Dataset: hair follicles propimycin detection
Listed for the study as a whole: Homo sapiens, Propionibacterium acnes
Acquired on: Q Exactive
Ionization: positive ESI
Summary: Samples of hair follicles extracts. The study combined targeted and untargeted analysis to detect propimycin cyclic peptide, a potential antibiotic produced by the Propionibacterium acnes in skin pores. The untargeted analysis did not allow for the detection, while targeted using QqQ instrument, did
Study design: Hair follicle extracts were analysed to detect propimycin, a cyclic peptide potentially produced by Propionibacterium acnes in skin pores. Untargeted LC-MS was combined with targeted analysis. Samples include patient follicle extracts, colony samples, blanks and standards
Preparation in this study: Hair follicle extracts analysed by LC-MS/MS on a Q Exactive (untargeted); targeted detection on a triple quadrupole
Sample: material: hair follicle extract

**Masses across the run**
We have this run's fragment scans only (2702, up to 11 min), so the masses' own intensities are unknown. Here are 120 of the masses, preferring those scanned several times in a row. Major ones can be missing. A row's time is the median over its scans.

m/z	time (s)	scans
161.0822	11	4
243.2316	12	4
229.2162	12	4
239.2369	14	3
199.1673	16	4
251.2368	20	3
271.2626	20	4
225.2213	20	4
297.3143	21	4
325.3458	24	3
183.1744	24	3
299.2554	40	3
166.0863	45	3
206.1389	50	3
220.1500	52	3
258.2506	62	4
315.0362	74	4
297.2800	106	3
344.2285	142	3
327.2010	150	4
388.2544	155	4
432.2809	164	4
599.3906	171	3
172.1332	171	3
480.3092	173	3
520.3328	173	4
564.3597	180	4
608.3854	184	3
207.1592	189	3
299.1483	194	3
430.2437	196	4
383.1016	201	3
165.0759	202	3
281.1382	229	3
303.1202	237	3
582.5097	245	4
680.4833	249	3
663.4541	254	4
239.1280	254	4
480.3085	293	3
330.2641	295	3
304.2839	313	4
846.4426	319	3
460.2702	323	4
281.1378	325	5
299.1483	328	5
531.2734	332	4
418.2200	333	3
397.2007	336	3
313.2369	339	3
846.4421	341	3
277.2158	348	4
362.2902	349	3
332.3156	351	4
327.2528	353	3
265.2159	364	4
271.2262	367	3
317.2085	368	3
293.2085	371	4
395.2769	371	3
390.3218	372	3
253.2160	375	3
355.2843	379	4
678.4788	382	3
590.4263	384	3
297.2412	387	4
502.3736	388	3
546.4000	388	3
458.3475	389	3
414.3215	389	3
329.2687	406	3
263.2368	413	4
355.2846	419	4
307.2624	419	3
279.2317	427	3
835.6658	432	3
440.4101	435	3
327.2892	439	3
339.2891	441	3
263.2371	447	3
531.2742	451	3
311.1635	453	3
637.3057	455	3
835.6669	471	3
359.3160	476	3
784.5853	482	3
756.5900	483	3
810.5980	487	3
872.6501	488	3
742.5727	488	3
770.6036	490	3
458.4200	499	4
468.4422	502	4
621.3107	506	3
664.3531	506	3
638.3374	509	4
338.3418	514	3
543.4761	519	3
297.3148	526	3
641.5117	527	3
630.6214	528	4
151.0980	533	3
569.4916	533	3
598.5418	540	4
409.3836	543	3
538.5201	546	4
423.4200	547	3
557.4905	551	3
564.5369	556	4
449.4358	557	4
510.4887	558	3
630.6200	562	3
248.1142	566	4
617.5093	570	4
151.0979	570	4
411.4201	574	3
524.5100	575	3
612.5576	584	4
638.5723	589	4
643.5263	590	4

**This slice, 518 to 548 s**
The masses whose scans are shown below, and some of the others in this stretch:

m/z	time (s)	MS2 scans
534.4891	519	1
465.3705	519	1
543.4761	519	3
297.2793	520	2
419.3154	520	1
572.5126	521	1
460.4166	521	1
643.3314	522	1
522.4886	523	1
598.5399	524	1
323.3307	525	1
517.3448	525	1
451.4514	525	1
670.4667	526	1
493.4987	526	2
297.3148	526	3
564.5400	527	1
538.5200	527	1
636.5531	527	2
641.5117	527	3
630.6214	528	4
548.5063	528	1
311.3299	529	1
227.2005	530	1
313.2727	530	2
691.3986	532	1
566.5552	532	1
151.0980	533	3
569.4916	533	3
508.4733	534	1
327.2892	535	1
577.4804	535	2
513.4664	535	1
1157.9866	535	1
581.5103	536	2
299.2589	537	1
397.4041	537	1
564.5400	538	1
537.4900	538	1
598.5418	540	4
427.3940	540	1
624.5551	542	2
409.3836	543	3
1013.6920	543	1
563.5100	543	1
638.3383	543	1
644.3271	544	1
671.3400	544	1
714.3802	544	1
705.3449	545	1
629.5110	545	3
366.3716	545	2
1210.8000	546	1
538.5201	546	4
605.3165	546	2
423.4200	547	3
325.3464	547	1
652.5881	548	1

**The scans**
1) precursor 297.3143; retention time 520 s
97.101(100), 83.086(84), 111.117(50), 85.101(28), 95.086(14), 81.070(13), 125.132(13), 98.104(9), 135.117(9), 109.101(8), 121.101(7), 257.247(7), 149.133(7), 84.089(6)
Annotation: Best ion formula, uncertain: C20H41O+.
Peak assignments: 125.132 = C9H17+; 111.117 = C8H15+; 109.101 = C8H13+; 97.101 = C7H13+; 95.086 = C7H11+; 85.101 = C6H13+; 83.086 = C6H11+; 81.070 = C6H9+

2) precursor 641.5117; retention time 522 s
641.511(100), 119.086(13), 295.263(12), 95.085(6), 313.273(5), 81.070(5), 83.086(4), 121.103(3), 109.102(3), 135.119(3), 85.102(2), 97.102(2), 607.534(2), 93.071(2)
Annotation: Best ion formula, uncertain: C39H70NaO5+.
Peak assignments: 641.511 = C39H70NaO5+ (precursor); 313.273 = C19H37O3+; 295.263 = C19H35O2+; 119.086 = C9H11+; 97.102 = C7H13+; 95.085 = C7H11+; 93.071 = C7H9+; 85.102 = C6H13+; 83.086 = C6H11+; 81.070 = C6H9+

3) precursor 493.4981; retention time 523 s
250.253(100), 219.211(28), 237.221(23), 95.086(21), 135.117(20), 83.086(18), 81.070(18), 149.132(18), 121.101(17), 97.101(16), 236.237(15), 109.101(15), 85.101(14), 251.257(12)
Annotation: Best ion formula, uncertain: C33H65O2+.
Chance of each structure for C33H64O2 [M+H]+: heptadecyl (Z)-hexadec-9-enoate, CCCCCCC=CCCCCCCCC(=O)OCCCCCCCCCCCCCCCCC: 17%; other: 83%
Peak assignments: 237.221 = C16H29O+; 219.211 = C16H27+; 109.101 = C8H13+; 97.101 = C7H13+; 95.086 = C7H11+; 85.101 = C6H13+; 83.086 = C6H11+; 81.070 = C6H9+

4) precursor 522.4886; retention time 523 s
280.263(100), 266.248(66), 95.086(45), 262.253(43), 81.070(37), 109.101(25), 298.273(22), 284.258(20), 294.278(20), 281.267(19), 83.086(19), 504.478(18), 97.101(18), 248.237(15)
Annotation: Composition C33H64NO3+; not identified further.
Peak assignments: 504.478 = C33H62NO2+; 298.273 = C18H36NO2+; 294.278 = C19H36NO+; 284.258 = C17H34NO2+; 280.263 = C18H34NO+; 266.248 = C17H32NO+; 262.253 = C18H32N+; 248.237 = C17H30N+; 109.101 = C8H13+; 97.101 = C7H13+; 95.086 = C7H11+; 83.086 = C6H11+; 81.070 = C6H9+

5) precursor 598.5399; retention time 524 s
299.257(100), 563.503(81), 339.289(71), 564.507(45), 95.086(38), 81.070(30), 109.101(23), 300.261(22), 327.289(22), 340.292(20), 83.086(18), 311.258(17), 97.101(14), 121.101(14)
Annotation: DG 15:0_18:1, C36H68O5, [M+NH4]+; diacylglycerol by its class-specific fragments. Double-bond positions are not determined.
Peak assignments: 563.503 = C36H67O4+; 339.289 = C21H39O3+; 327.289 = C20H39O3+; 311.258 = C19H35O3+; 299.257 = C18H35O3+; 109.101 = C8H13+; 97.101 = C7H13+; 95.086 = C7H11+; 83.086 = C6H11+; 81.070 = C6H9+

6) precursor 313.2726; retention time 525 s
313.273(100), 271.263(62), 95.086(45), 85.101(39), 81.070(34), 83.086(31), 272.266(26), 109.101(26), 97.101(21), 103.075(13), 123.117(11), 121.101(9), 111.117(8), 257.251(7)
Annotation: A weak lead: MG 16:0, C19H38O4, [M+H-H2O]+.
Peak assignments: 313.273 = C19H37O3+ (precursor); 271.263 = C17H35O2+; 111.117 = C8H15+; 109.101 = C8H13+; 103.075 = C5H11O2+; 97.101 = C7H13+; 95.086 = C7H11+; 85.101 = C6H13+; 83.086 = C6H11+; 81.070 = C6H9+

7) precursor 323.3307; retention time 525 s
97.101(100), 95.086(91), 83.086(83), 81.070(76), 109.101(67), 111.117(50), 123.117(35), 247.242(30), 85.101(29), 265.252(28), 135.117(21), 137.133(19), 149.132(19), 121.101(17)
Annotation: Best ion formula, uncertain: C22H43O+.
Peak assignments: 265.252 = C18H33O+; 137.133 = C10H17+; 111.117 = C8H15+; 109.101 = C8H13+; 97.101 = C7H13+; 95.086 = C7H11+; 85.101 = C6H13+; 83.086 = C6H11+; 81.070 = C6H9+

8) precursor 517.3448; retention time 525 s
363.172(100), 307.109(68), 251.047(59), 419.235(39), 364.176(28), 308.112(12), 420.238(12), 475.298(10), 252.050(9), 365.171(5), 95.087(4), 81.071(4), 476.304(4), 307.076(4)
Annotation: Likely formula C31H49O4P ([M+H]+, ion C31H50O4P+). Class: Organic phosphoric acids and derivatives.
Chance of each structure for C31H49O4P [M+H]+: CC(C)OP(=O)(Oc1ccc(C(C)(C)C)cc1C(C)(C)C)Oc1ccc(C(C)(C)C)cc1C(C)(C)C (in silico): 14%; CCCOP(=O)(Oc1ccc(C(C)(C)C)cc1C(C)(C)C)Oc1ccc(C(C)(C)C)cc1C(C)(C)C (in silico): 6%; other: 80%
Peak assignments: 475.298 = C28H44O4P+; 419.235 = C24H36O4P+; 363.172 = C20H28O4P+; 307.109 = C16H20O4P+; 251.047 = C12H12O4P+; 95.087 = C7H11+; 81.071 = C6H9+

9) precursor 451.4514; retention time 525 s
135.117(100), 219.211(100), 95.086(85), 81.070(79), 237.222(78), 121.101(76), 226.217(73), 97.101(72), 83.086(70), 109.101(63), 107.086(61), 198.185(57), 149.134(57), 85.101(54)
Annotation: Best ion formula, uncertain: C30H59O2+.
Peak assignments: 237.222 = C16H29O+; 219.211 = C16H27+; 109.101 = C8H13+; 107.086 = C8H11+; 97.101 = C7H13+; 95.086 = C7H11+; 85.101 = C6H13+; 83.086 = C6H11+; 81.070 = C6H9+

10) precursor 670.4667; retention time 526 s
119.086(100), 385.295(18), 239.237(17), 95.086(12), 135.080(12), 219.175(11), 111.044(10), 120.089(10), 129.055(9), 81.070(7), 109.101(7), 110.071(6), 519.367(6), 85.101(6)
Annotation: Likely formula C40H60O7 ([M+NH4]+, ion C40H64NO7+).
Peak assignments: 519.367 = C31H51O6+; 385.295 = C22H41O5+; 239.237 = C16H31O+; 219.175 = C15H23O+; 135.080 = C9H11O+; 129.055 = C6H9O3+; 119.086 = C9H11+; 111.044 = C6H7O2+; 109.101 = C8H13+; 95.086 = C7H11+; 85.101 = C6H13+; 81.070 = C6H9+

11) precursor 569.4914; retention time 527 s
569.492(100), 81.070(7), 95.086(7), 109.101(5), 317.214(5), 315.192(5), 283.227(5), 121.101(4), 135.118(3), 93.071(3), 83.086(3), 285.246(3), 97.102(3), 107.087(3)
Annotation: Low-mass fragments fit 109.101 C8H13+, 95.086 C7H11+, 93.071 C7H9+, 83.086 C6H11+, 81.070 C6H9+. Formula: undetermined. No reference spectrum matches.

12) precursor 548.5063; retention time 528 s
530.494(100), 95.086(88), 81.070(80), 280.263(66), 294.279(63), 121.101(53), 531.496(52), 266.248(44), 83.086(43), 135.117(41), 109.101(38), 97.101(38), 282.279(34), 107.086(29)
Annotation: Formula candidates: C35H66NO3+, score 0.80. If right, neutral C35H65NO3, [M+H]+. Under C35H66NO3+: fragments: 530.494 C35H64NO2+, 294.279 C19H36NO+, 282.279 C18H36NO+, 280.263 C18H34NO+, 266.248 C17H32NO+, 109.101 C8H13+, 107.086 C8H11+, 97.101 C7H13+, 95.086 C7H11+, 83.086 C6H11+, 81.070 C6H9+. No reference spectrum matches.

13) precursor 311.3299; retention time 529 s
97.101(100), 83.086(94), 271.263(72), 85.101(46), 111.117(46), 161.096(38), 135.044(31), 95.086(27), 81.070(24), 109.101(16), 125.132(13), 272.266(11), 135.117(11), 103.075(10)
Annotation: Best ion formula, uncertain: C21H43O+. This scan alone may not settle the call.
Peak assignments: 125.132 = C9H17+; 111.117 = C8H15+; 109.101 = C8H13+; 97.101 = C7H13+; 95.086 = C7H11+; 85.101 = C6H13+; 83.086 = C6H11+; 81.070 = C6H9+

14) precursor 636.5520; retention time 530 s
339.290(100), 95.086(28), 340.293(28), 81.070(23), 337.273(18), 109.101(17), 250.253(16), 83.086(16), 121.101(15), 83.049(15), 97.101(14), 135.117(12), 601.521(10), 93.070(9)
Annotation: Level 3: DG 18:1_18:2 | C39H70O5 | [M+NH4]+.
Peak assignments: 601.521 = C39H69O4+; 339.290 = C21H39O3+; 337.273 = C21H37O3+; 250.253 = C17H32N+; 109.101 = C8H13+; 97.101 = C7H13+; 95.086 = C7H11+; 93.070 = C7H9+; 83.086 = C6H11+; 83.049 = C5H7O+; 81.070 = C6H9+

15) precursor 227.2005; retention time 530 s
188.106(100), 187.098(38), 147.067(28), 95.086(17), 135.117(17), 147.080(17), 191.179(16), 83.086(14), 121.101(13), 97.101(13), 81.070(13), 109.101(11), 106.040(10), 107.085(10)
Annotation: Composition C14H27O2+; not identified further. Some main peaks are unassigned, so the spectrum may be mixed.

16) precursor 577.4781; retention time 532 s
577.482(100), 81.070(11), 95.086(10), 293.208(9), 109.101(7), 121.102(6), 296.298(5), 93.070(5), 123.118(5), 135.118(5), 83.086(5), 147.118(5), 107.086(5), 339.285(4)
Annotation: Best ion formula, uncertain: C34H66NaO5+.
Peak assignments: 577.482 = C34H66NaO5+ (precursor); 293.208 = C16H30NaO3+; 109.101 = C8H13+; 107.086 = C8H11+; 95.086 = C7H11+; 93.070 = C7H9+; 83.086 = C6H11+; 81.070 = C6H9+

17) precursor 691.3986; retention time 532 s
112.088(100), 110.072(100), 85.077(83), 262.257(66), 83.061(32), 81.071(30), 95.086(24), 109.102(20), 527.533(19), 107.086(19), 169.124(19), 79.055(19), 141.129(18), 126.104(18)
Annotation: Low-mass fragments fit 109.102 C8H13+, 107.086 C8H11+, 95.086 C7H11+, 83.061 C4H7N2+, 81.071 C6H9+, 79.055 C6H7+. Formula: undetermined. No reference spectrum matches.

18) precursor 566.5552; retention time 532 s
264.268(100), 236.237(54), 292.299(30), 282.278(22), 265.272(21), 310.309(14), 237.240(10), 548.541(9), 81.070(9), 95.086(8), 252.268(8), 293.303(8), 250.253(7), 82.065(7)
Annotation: Low-mass fragments fit 95.086 C7H11+, 82.065 C5H8N+, 81.070 C6H9+. Formula: undetermined. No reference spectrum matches.

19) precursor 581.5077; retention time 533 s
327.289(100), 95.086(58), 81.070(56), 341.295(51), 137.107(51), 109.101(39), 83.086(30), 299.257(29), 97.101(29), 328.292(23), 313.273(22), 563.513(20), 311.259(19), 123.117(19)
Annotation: Low-mass fragments fit 137.107 C8H13N2+, 109.101 C8H13+, 97.101 C7H13+, 95.086 C7H11+, 83.086 C6H11+, 81.070 C6H9+. Formula: undetermined. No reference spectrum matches.

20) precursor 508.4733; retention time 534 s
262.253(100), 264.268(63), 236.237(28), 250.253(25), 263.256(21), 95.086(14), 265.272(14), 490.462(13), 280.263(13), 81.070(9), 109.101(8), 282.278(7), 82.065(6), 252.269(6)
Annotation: Lipid: Cer 32:2;O2 (C32H61NO3, [M+H]+). Sum composition; the individual chains are not resolved.
Peak assignments: 490.462 = C32H60NO2+; 282.278 = C18H36NO+; 280.263 = C18H34NO+; 264.268 = C18H34N+; 262.253 = C18H32N+; 252.269 = C17H34N+; 250.253 = C17H32N+; 236.237 = C16H30N+; 109.101 = C8H13+; 95.086 = C7H11+; 82.065 = C5H8N+; 81.070 = C6H9+

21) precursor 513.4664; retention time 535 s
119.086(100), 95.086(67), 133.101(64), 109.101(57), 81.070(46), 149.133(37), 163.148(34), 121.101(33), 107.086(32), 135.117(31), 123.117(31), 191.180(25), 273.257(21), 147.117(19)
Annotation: Best ion formula, uncertain: C35H61O2+. Class: Prenol lipids.
Peak assignments: 273.257 = C20H33+; 191.180 = C14H23+; 163.148 = C12H19+; 147.117 = C11H15+; 133.101 = C10H13+; 119.086 = C9H11+; 109.101 = C8H13+; 107.086 = C8H11+; 95.086 = C7H11+; 81.070 = C6H9+

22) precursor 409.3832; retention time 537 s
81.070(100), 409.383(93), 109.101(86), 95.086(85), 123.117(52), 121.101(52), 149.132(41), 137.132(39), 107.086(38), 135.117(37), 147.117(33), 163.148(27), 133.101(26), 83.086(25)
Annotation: Composition C30H49+; not identified further.
Peak assignments: 409.383 = C30H49+ (precursor); 163.148 = C12H19+; 147.117 = C11H15+; 137.132 = C10H17+; 133.101 = C10H13+; 109.101 = C8H13+; 107.086 = C8H11+; 95.086 = C7H11+; 83.086 = C6H11+; 81.070 = C6H9+

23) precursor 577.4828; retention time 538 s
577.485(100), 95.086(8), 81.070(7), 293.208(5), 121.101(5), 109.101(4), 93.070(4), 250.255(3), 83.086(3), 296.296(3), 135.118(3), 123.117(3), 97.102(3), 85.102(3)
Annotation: Low-mass fragments fit 109.101 C8H13+, 97.102 C7H13+, 95.086 C7H11+, 93.070 C7H9+, 85.102 C6H13+, 83.086 C6H11+, 81.070 C6H9+. Formula: undetermined. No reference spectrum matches.

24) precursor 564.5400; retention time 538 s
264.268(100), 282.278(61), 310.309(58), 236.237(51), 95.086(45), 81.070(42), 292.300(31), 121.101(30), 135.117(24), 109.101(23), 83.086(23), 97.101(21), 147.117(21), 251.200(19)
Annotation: Low-mass fragments fit 147.117 C11H15+, 109.101 C8H13+, 97.101 C7H13+, 95.086 C7H11+, 83.086 C6H11+, 81.070 C6H9+. Formula: undetermined. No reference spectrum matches.

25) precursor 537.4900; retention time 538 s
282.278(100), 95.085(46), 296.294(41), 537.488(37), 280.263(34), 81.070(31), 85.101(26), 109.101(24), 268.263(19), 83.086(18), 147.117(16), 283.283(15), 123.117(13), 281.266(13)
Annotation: Best ion formula, uncertain: C34H65O4+. Another ion of the same compound would help confirm this.

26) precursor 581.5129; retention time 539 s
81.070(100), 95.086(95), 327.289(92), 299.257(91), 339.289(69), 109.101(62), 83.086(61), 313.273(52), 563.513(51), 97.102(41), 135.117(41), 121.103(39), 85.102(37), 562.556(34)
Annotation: Best ion formula, uncertain: C36H69O5+.
Peak assignments: 339.289 = C21H39O3+; 327.289 = C20H39O3+; 313.273 = C19H37O3+; 299.257 = C18H35O3+; 109.101 = C8H13+; 95.086 = C7H11+; 85.102 = C6H13+; 83.086 = C6H11+; 81.070 = C6H9+

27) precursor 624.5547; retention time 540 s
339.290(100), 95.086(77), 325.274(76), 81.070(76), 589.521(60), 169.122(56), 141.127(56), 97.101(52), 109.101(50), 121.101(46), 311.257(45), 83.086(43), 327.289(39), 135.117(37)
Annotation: Level 3: DG 35:2 | C38H70O5 | [M+NH4]+.
Peak assignments: 589.521 = C38H69O4+; 339.290 = C21H39O3+; 327.289 = C20H39O3+; 325.274 = C20H37O3+; 311.257 = C19H35O3+; 169.122 = C10H17O2+; 141.127 = C9H17O+; 109.101 = C8H13+; 97.101 = C7H13+; 95.086 = C7H11+; 83.086 = C6H11+; 81.070 = C6H9+

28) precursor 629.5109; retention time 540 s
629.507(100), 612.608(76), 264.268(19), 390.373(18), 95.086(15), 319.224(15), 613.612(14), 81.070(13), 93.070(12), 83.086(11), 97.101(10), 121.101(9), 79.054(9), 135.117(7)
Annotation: Appears at about the same time as scan 27, and the two masses fit one molecule, C38H70O5, as [M+NH4]+ there and [M+Na]+ here. Going by this scan only: Low-mass fragments fit 97.101 C7H13+, 95.086 C7H11+, 93.070 C7H9+, 83.086 C6H11+, 81.070 C6H9+, 79.054 C6H7+. Formula: undetermined. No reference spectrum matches.

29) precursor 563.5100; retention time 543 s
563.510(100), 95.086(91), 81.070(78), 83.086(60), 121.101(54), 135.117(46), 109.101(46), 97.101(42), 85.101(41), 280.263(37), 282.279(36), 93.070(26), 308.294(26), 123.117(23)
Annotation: Low-mass fragments fit 109.101 C8H13+, 97.101 C7H13+, 95.086 C7H11+, 93.070 C7H9+, 85.101 C6H13+, 83.086 C6H11+, 81.070 C6H9+. Formula: undetermined. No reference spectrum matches.

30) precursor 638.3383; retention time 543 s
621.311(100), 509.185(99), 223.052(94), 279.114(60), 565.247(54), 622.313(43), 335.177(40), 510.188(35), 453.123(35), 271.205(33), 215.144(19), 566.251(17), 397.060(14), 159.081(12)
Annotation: Tentatively CC(C)(C)c1ccc(OP2OCC3(CO2)COP(=O)(Oc2ccc(C(C)(C)C)cc2C(C)(C)C)OC3)c(C(C)(C)C)c1 (C33H50O7P2, [M+NH4]+).
Chance of each structure for C33H50O7P2 [M+NH4]+: CC(C)(C)c1ccc(OP2OCC3(CO2)COP(=O)(Oc2ccc(C(C)(C)C)cc2C(C)(C)C)OC3)c(C(C)(C)C)c1: 54%; other: 46%
Peak assignments: 621.311 = C33H51O7P2+; 565.247 = C29H43O7P2+; 509.185 = C25H35O7P2+; 453.123 = C21H27O7P2+; 397.060 = C17H19O7P2+; 335.177 = C19H28O3P+; 279.114 = C15H20O3P+; 271.205 = C19H27O+; 223.052 = C11H12O3P+; 215.144 = C15H19O+; 159.081 = C11H11O+

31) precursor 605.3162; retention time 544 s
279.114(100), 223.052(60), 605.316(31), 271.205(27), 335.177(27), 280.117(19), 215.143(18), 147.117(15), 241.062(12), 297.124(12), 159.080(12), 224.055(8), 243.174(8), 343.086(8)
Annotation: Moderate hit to Bis (2,4-di-tert-butylphenyl) pentaerythritol diphosphite, CC(C)(C)c1ccc(OP2OCC3(CO2)COP(Oc2ccc(C(C)(C)C)cc2C(C)(C)C)OC3)c(C(C)(C)C)c1; C33H50O6P2 as [M+H]+. The formula is firmer than the structure.
Peak assignments: 605.316 = C33H51O6P2+ (precursor); 279.114 = C15H20O3P+; 271.205 = C19H27O+; 243.174 = C17H23O+; 223.052 = C11H12O3P+; 215.143 = C15H19O+; 159.080 = C11H11O+; 147.117 = C11H15+

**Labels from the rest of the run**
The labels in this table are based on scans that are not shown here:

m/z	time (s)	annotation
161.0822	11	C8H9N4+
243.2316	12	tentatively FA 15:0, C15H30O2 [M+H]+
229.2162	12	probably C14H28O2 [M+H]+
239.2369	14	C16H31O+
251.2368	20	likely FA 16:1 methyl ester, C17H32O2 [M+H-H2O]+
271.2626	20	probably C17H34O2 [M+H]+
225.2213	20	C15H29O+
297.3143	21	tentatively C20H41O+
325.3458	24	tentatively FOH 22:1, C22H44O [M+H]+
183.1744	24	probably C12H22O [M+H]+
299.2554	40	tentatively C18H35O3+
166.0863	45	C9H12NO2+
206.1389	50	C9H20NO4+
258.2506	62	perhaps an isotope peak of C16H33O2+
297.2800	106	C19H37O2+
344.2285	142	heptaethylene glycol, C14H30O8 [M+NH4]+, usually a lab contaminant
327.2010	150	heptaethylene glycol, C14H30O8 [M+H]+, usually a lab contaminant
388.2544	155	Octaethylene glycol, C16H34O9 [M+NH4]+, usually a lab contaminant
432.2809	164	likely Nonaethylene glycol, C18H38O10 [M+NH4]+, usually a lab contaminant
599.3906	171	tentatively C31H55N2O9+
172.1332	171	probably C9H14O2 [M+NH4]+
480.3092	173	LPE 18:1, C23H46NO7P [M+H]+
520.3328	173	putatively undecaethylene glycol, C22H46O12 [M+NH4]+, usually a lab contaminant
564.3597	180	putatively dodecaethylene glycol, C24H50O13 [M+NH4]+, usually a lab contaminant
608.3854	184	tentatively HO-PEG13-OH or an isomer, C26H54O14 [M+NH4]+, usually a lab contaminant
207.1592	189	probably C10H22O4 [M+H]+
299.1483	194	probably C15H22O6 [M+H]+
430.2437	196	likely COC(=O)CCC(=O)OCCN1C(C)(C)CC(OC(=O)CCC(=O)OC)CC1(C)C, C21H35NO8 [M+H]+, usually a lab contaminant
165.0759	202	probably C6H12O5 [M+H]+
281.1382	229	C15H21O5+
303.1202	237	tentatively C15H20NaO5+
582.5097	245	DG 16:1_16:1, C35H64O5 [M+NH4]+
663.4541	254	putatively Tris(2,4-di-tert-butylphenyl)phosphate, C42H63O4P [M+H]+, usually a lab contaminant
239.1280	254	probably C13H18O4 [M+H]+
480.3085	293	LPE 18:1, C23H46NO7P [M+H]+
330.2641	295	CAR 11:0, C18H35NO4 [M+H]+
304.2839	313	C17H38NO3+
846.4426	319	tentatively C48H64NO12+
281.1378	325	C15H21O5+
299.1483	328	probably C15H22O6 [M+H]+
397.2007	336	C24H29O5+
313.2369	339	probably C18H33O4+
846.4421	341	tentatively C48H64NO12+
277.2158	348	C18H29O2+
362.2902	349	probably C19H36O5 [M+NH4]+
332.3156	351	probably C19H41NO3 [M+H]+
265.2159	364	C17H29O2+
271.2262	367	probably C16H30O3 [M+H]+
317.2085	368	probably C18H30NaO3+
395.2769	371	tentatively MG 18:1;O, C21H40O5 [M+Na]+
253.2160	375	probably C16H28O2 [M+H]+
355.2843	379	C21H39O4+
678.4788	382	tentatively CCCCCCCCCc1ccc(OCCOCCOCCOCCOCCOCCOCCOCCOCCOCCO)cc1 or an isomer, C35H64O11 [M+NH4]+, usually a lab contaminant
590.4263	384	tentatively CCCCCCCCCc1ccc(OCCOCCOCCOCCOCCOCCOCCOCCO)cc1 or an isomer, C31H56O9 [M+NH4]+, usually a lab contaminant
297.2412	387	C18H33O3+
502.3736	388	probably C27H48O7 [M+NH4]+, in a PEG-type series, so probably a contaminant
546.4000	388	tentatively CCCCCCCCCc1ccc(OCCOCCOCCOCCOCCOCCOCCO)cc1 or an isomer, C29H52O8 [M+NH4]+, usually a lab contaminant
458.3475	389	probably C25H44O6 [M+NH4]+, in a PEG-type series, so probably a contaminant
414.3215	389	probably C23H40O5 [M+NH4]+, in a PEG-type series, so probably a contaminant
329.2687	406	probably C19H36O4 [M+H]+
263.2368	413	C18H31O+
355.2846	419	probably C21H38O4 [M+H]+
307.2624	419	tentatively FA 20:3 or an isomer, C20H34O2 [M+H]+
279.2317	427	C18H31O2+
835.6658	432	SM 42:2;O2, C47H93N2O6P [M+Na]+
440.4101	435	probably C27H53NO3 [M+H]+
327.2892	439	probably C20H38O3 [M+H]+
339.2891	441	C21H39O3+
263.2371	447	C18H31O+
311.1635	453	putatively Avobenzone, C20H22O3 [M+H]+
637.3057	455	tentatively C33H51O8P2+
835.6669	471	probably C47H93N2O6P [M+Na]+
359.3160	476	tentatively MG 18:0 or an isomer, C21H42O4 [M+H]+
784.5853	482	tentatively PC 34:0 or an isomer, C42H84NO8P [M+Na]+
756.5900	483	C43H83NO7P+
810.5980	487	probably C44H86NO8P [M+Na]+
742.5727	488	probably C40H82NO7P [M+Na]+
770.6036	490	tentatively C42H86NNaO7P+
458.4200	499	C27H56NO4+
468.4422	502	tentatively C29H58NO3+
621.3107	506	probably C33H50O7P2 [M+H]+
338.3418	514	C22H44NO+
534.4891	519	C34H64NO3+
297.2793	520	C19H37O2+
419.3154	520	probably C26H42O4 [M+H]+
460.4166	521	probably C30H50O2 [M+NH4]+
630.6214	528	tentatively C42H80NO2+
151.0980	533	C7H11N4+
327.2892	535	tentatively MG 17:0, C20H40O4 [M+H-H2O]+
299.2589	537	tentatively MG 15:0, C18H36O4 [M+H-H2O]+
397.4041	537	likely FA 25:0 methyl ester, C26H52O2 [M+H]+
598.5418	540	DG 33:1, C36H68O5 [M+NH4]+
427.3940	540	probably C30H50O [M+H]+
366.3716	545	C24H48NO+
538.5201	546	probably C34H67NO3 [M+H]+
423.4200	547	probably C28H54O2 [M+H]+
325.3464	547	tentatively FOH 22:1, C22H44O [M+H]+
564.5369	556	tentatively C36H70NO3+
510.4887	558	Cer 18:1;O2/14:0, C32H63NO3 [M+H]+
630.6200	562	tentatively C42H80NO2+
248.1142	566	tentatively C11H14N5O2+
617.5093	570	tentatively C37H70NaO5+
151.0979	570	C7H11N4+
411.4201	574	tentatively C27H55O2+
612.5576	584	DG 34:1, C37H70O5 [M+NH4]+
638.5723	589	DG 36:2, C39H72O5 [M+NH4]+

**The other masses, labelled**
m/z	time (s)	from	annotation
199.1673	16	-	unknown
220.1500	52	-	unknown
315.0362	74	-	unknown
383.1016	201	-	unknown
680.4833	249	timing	probably [M+NH4]+ of the molecule that gives 663.4541 (putatively Tris(2,4-di-tert-butylphenyl)phosphate), usually a lab contaminant
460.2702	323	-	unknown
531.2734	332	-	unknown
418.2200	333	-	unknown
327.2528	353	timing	probably [M+H-H2O]+ of the molecule that gives 362.2902 (C19H36O5)
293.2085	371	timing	probably [M+Na]+ of the molecule that gives 271.2262 (C16H30O3)
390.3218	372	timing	probably [M+NH4]+ of the molecule that gives 395.2769 (tentatively MG 18:1;O)
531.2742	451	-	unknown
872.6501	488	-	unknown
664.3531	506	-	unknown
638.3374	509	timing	probably [M+NH4]+ of the molecule that gives 621.3107 (C33H50O7P2)
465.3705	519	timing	probably [M+Na]+ of the molecule that gives 460.4166 (C30H50O2)
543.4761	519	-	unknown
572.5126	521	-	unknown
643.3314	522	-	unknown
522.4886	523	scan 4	C33H64NO3+
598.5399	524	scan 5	DG 15:0_18:1, C36H68O5 [M+NH4]+
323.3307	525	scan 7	tentatively C22H43O+
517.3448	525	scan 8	probably C31H49O4P [M+H]+
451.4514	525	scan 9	tentatively C30H59O2+
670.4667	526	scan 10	probably C40H60O7 [M+NH4]+
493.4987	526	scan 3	tentatively C33H65O2+
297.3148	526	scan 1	tentatively C20H41O+
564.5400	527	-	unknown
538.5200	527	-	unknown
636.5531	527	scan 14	DG 18:1_18:2, C39H70O5 [M+NH4]+
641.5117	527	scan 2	tentatively C39H70NaO5+
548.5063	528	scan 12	unknown
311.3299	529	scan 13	tentatively C21H43O+
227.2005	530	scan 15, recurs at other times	probably C14H27O2+ (the spectrum may be mixed) (perhaps background, or a peak's tail)
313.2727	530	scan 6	tentatively MG 16:0, C19H38O4 [M+H-H2O]+
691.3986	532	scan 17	unknown
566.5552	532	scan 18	unknown
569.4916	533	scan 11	unknown
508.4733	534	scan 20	Cer 32:2;O2, C32H61NO3 [M+H]+
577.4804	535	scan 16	tentatively C34H66NaO5+
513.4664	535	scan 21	tentatively C35H61O2+
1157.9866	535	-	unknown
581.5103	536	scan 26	tentatively C36H69O5+
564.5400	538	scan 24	unknown
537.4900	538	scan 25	tentatively C34H65O4+
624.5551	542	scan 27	DG 35:2, C38H70O5 [M+NH4]+
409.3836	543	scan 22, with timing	probably [M+H-H2O]+ of the molecule that gives 427.3940 (C30H50O)
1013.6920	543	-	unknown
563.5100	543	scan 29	unknown
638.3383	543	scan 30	tentatively CC(C)(C)c1ccc(OP2OCC3(CO2)COP(=O)(Oc2ccc(C(C)(C)C)cc2C(C)(C)C)OC3)c(C(C)(C)C)c1, C33H50O7P2 [M+NH4]+, usually a lab contaminant
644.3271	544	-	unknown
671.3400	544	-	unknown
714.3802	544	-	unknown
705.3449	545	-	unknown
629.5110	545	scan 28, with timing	probably [M+Na]+ of the molecule that gives 624.5551 (DG 35:2)
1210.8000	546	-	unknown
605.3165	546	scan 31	tentatively Bis (2,4-di-tert-butylphenyl) pentaerythritol diphosphite or an isomer, C33H50O6P2 [M+H]+, usually a lab contaminant
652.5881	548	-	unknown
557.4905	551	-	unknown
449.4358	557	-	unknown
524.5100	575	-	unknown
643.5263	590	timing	probably [M+Na]+ of the molecule that gives 638.5723 (DG 36:2)

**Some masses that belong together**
- At 254 s, 2 masses probably come from one molecule, putatively Tris(2,4-di-tert-butylphenyl)phosphate (C42H63O4P), usually a lab contaminant: 663.4541 [M+H]+ and 680.4833 [M+NH4]+.
- At 349 s, 2 masses probably come from one molecule, C19H36O5: 362.2902 [M+NH4]+ and 327.2528 [M+H-H2O]+.
- At 367 s, 2 masses probably come from one molecule, C16H30O3: 271.2262 [M+H]+ and 293.2085 [M+Na]+.
- At 371 s, 2 masses probably come from one molecule, tentatively MG 18:1;O (C21H40O5): 395.2769 [M+Na]+ and 390.3218 [M+NH4]+.
- At 506 s, 2 masses probably come from one molecule, C33H50O7P2: 621.3107 [M+H]+ and 638.3374 [M+NH4]+.
- At 521 s, 2 masses probably come from one molecule, C30H50O2: 460.4166 [M+NH4]+ and 465.3705 [M+Na]+.
- At 540 s, 2 masses probably come from one molecule, C30H50O: 427.3940 [M+H]+ and 409.3836 [M+H-H2O]+.
- At 542 s, 2 masses probably come from one molecule, DG 35:2 (C38H70O5): 624.5551 [M+NH4]+ and 629.5110 [M+Na]+.
- At 589 s, 2 masses probably come from one molecule, DG 36:2 (C39H72O5): 638.5723 [M+NH4]+ and 643.5263 [M+Na]+.